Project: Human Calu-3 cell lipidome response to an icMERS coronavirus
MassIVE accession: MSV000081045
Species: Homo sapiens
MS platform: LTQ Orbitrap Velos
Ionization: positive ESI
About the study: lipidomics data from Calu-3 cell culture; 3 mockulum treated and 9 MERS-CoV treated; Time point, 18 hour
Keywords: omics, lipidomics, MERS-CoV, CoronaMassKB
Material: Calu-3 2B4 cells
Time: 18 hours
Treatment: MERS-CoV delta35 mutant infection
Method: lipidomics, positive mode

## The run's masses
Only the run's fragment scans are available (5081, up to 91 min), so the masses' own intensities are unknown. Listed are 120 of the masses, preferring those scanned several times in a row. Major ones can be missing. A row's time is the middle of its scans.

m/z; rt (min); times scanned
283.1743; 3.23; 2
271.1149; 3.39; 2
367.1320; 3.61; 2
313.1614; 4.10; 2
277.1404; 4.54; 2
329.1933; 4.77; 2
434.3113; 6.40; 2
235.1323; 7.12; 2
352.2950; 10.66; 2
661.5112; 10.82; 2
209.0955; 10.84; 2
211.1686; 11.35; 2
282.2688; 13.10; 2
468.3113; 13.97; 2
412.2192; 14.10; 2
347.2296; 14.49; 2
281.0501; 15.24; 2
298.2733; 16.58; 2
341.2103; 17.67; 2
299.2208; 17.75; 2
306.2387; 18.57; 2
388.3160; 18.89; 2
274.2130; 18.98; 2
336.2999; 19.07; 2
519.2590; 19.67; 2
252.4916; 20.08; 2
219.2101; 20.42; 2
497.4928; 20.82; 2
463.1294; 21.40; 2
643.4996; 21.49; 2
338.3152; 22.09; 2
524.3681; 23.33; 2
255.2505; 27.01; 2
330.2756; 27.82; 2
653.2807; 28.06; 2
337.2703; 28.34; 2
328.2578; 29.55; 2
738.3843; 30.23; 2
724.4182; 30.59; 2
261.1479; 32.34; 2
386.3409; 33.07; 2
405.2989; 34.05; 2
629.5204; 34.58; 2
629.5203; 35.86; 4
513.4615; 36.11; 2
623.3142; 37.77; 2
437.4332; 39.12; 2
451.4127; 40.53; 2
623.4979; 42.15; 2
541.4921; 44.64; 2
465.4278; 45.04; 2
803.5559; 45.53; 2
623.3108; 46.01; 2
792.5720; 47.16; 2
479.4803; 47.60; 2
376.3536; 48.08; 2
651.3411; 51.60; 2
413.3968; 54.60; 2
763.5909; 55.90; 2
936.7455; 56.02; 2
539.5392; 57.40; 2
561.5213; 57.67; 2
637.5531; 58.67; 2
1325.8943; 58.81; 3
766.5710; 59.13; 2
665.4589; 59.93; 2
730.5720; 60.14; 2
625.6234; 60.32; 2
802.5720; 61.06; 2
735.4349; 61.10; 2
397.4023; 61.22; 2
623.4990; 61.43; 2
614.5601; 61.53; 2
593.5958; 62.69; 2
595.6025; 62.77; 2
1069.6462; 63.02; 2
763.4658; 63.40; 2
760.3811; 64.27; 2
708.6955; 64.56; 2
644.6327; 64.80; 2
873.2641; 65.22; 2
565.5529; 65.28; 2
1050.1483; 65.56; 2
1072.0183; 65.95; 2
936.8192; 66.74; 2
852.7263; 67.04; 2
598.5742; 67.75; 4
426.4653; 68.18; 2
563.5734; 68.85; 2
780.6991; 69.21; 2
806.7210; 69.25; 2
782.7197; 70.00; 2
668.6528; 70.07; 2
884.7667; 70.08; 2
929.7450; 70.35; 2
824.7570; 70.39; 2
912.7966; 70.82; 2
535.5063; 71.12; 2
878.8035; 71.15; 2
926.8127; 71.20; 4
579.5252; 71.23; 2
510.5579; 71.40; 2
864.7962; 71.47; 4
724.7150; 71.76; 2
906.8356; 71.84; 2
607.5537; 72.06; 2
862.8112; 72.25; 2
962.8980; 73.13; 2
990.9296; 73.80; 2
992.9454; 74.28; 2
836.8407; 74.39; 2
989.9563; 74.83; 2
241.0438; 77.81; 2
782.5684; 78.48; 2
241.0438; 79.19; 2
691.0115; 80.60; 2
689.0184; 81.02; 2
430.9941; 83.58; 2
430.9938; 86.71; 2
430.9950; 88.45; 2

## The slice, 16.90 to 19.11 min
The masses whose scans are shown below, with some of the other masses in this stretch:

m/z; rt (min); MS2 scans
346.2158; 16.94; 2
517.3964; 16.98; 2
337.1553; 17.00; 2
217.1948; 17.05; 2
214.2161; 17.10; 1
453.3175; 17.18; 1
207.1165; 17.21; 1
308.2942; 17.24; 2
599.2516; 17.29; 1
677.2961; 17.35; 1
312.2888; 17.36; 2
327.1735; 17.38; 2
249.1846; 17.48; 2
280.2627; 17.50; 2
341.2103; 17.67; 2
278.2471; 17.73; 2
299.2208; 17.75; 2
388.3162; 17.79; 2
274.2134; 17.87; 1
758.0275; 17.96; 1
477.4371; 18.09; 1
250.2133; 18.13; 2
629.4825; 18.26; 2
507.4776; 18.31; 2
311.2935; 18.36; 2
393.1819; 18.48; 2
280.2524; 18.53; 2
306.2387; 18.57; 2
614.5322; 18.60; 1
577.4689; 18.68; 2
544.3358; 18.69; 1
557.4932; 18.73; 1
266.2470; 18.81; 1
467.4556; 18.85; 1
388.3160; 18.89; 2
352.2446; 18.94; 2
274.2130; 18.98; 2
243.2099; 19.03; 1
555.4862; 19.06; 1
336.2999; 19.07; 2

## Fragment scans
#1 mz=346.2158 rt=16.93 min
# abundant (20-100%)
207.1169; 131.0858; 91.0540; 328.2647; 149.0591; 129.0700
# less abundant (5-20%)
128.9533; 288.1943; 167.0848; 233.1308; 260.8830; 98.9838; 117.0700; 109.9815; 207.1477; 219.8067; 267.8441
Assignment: Tentative composition C24H28NO+. A better scan would help confirm this. (p = 0.72).
Fragment ions: m/z 207.1169 C16H15+ | m/z 167.0848 C13H11+ | m/z 131.0858 C10H11+ | m/z 129.0700 C10H9+ | m/z 117.0700 C9H9+ | m/z 91.0540 C7H7+

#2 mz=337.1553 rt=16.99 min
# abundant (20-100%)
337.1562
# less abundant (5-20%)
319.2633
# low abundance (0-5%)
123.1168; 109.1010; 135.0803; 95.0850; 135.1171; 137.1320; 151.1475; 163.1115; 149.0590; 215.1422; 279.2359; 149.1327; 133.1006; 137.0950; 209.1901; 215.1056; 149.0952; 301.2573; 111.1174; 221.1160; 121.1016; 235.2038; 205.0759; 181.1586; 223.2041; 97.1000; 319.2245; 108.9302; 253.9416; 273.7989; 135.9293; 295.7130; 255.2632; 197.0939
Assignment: Small ions: 151.1475 C11H19+, 149.1327 C11H17+, 137.1320 C10H17+, 135.1171 C10H15+, 135.0803 C9H11O+, 133.1006 C10H13+, 123.1168 C9H15+, 121.1016 C9H13+, 111.1174 C8H15+, 109.1010 C8H13+, 95.0850 C7H11+.

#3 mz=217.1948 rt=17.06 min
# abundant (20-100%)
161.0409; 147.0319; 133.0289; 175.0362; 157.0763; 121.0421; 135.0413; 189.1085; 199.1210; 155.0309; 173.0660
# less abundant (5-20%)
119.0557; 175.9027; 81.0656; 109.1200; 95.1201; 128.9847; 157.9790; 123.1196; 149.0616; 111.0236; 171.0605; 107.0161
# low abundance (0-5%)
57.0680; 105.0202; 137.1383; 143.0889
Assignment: The ion is C16H25+. A better scan would help confirm this. Much of the strong signal is not assigned to this ion.

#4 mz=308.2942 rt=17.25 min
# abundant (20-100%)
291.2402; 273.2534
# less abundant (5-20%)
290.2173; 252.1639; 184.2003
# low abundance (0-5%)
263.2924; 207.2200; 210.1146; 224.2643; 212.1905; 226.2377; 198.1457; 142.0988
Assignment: The ion is C20H38NO+. A better scan would help confirm this. Much of the strong signal is not assigned to this ion.

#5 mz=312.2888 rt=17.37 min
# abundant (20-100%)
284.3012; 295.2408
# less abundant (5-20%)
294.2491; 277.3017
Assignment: The ion is C19H38NO2+. Much of the strong signal is not assigned to this ion.

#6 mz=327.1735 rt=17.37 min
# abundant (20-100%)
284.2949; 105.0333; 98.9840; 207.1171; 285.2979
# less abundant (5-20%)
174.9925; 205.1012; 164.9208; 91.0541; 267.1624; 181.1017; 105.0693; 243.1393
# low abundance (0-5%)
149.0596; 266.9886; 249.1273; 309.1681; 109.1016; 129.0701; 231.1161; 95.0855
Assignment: Tentative composition C24H23O+.

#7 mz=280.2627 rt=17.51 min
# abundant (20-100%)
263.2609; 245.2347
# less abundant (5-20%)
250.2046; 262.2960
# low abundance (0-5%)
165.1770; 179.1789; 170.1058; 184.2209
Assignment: Tentative composition C18H34NO+. (p = 0.84)

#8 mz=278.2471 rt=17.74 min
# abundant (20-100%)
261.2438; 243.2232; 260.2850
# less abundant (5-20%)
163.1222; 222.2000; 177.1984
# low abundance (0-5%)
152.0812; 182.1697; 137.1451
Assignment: Tentative composition C18H32NO+. A better scan would help confirm this.

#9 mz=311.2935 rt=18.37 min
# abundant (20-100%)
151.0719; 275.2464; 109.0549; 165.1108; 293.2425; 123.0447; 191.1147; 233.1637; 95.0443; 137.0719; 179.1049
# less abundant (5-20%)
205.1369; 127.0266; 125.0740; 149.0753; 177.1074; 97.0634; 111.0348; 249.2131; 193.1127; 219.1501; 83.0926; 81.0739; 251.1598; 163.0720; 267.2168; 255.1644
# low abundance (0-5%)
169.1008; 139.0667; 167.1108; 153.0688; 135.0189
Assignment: Tentative composition C20H39O2+. Much of the strong signal is not assigned to this ion.

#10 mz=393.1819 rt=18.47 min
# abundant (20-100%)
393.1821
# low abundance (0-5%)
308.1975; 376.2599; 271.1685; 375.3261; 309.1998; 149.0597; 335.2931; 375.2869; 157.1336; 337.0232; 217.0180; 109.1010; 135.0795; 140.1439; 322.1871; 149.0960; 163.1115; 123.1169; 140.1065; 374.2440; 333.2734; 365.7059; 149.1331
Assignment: Small ions: 157.1336 C8H17N2O+, 149.1331 C11H17+, 149.0960 C10H13O+, 140.1439 C9H18N+, 123.1169 C9H15+, 109.1010 C8H13+.

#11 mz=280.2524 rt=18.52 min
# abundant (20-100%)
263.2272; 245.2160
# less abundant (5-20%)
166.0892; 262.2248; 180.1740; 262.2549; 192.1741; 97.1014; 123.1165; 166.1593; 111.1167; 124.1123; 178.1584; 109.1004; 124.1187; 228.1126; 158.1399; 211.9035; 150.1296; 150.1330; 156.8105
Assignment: Mass differences fit NH3 to 263.2272, H2O + NH3 to 245.2160.

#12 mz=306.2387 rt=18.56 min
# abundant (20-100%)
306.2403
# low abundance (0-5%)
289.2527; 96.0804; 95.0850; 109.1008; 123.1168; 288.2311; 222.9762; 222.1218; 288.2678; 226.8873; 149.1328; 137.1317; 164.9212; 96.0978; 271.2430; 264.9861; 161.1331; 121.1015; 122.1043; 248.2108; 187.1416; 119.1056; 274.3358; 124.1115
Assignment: Small ions: 124.1115 C8H14N+, 123.1168 C9H15+, 109.1008 C8H13+, 96.0804 C6H10N+, 95.0850 C7H11+.

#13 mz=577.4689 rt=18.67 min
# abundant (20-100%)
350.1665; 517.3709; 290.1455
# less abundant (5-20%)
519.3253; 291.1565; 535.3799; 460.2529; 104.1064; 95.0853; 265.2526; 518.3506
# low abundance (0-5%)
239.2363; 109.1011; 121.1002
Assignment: Tentative composition C36H62N2NaO2+. This ion alone may not settle the call. Much of the strong signal is not assigned to this ion.

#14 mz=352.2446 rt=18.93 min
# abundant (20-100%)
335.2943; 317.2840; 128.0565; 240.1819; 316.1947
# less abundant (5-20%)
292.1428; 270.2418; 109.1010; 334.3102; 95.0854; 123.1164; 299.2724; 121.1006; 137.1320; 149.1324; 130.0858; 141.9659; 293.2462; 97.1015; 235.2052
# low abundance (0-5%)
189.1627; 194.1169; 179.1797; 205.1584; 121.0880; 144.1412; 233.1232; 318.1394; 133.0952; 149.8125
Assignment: Small ions: 149.1324 C11H17+, 137.1320 C10H17+, 123.1164 C9H15+, 121.1006 C9H13+, 109.1010 C8H13+, 97.1015 C7H13+, 95.0854 C7H11+.

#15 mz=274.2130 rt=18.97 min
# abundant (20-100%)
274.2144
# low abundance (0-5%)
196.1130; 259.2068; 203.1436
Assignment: The ion is C16H29NNaO+. This ion alone may not settle the call.

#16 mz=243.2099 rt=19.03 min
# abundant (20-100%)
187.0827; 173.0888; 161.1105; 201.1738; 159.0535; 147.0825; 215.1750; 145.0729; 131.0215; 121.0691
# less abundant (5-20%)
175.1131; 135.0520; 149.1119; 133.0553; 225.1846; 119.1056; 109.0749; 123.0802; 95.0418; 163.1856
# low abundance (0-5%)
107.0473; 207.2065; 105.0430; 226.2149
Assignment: The ion is C18H27+. A better scan would help confirm this. Much of the strong signal is not assigned to this ion.

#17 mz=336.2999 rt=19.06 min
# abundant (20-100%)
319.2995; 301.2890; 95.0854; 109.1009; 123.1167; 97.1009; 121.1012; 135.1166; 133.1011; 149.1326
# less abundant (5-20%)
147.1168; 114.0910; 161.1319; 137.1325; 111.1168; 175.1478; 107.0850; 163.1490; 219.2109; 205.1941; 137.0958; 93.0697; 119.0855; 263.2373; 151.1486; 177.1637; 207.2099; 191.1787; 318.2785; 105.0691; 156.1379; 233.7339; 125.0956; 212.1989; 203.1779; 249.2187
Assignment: Small ions: 161.1319 C12H17+, 151.1486 C11H19+, 149.1326 C11H17+, 147.1168 C11H15+, 137.1325 C10H17+, 135.1166 C10H15+, 133.1011 C10H13+, 123.1167 C9H15+, 121.1012 C9H13+, 119.0855 C9H11+, 111.1168 C8H15+, 109.1009 C8H13+, 107.0850 C8H11+, 97.1009 C7H13+, 95.0854 C7H11+, 93.0697 C7H9+.

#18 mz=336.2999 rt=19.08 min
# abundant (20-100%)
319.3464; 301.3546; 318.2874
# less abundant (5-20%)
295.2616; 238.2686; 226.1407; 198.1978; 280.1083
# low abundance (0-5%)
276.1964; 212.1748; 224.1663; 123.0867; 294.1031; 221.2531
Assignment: Tentative composition C20H38N3O+. A better scan would help confirm this. Much of the strong signal is not assigned to this ion.

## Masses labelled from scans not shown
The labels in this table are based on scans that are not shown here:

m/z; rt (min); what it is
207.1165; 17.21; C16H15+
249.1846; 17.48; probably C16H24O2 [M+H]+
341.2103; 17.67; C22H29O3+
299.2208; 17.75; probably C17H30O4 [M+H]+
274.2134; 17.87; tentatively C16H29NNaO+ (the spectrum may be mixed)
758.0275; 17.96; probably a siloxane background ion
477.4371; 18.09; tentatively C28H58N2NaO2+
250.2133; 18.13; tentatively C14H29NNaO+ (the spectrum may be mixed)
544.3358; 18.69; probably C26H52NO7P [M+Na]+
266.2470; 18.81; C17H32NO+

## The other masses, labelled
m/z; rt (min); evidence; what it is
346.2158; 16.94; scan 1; tentatively C24H28NO+
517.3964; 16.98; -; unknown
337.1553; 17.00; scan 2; unknown
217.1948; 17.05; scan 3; probably C16H25+ (the spectrum may be mixed)
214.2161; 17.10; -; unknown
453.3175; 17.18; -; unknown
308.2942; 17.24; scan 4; probably C20H38NO+ (the spectrum may be mixed)
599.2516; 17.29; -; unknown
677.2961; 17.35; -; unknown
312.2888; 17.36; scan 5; probably C19H38NO2+ (the spectrum may be mixed)
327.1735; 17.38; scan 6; tentatively C24H23O+
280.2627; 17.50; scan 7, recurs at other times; tentatively C18H34NO+ (perhaps background, or a peak's tail)
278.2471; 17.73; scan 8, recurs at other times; tentatively C18H32NO+ (perhaps background, or a peak's tail)
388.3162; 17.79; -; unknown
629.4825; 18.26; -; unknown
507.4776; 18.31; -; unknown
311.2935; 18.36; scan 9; tentatively C20H39O2+ (the spectrum may be mixed)
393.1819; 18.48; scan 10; unknown
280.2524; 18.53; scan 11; unknown
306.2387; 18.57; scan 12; unknown
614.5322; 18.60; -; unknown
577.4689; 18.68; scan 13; tentatively C36H62N2NaO2+ (the spectrum may be mixed)
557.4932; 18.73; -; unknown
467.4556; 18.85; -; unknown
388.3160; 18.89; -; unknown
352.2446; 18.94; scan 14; unknown
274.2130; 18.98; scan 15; probably C16H29NNaO+
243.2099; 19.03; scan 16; probably C18H27+ (the spectrum may be mixed)
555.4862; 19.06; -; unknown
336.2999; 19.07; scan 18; tentatively C20H38N3O+ (the spectrum may be mixed)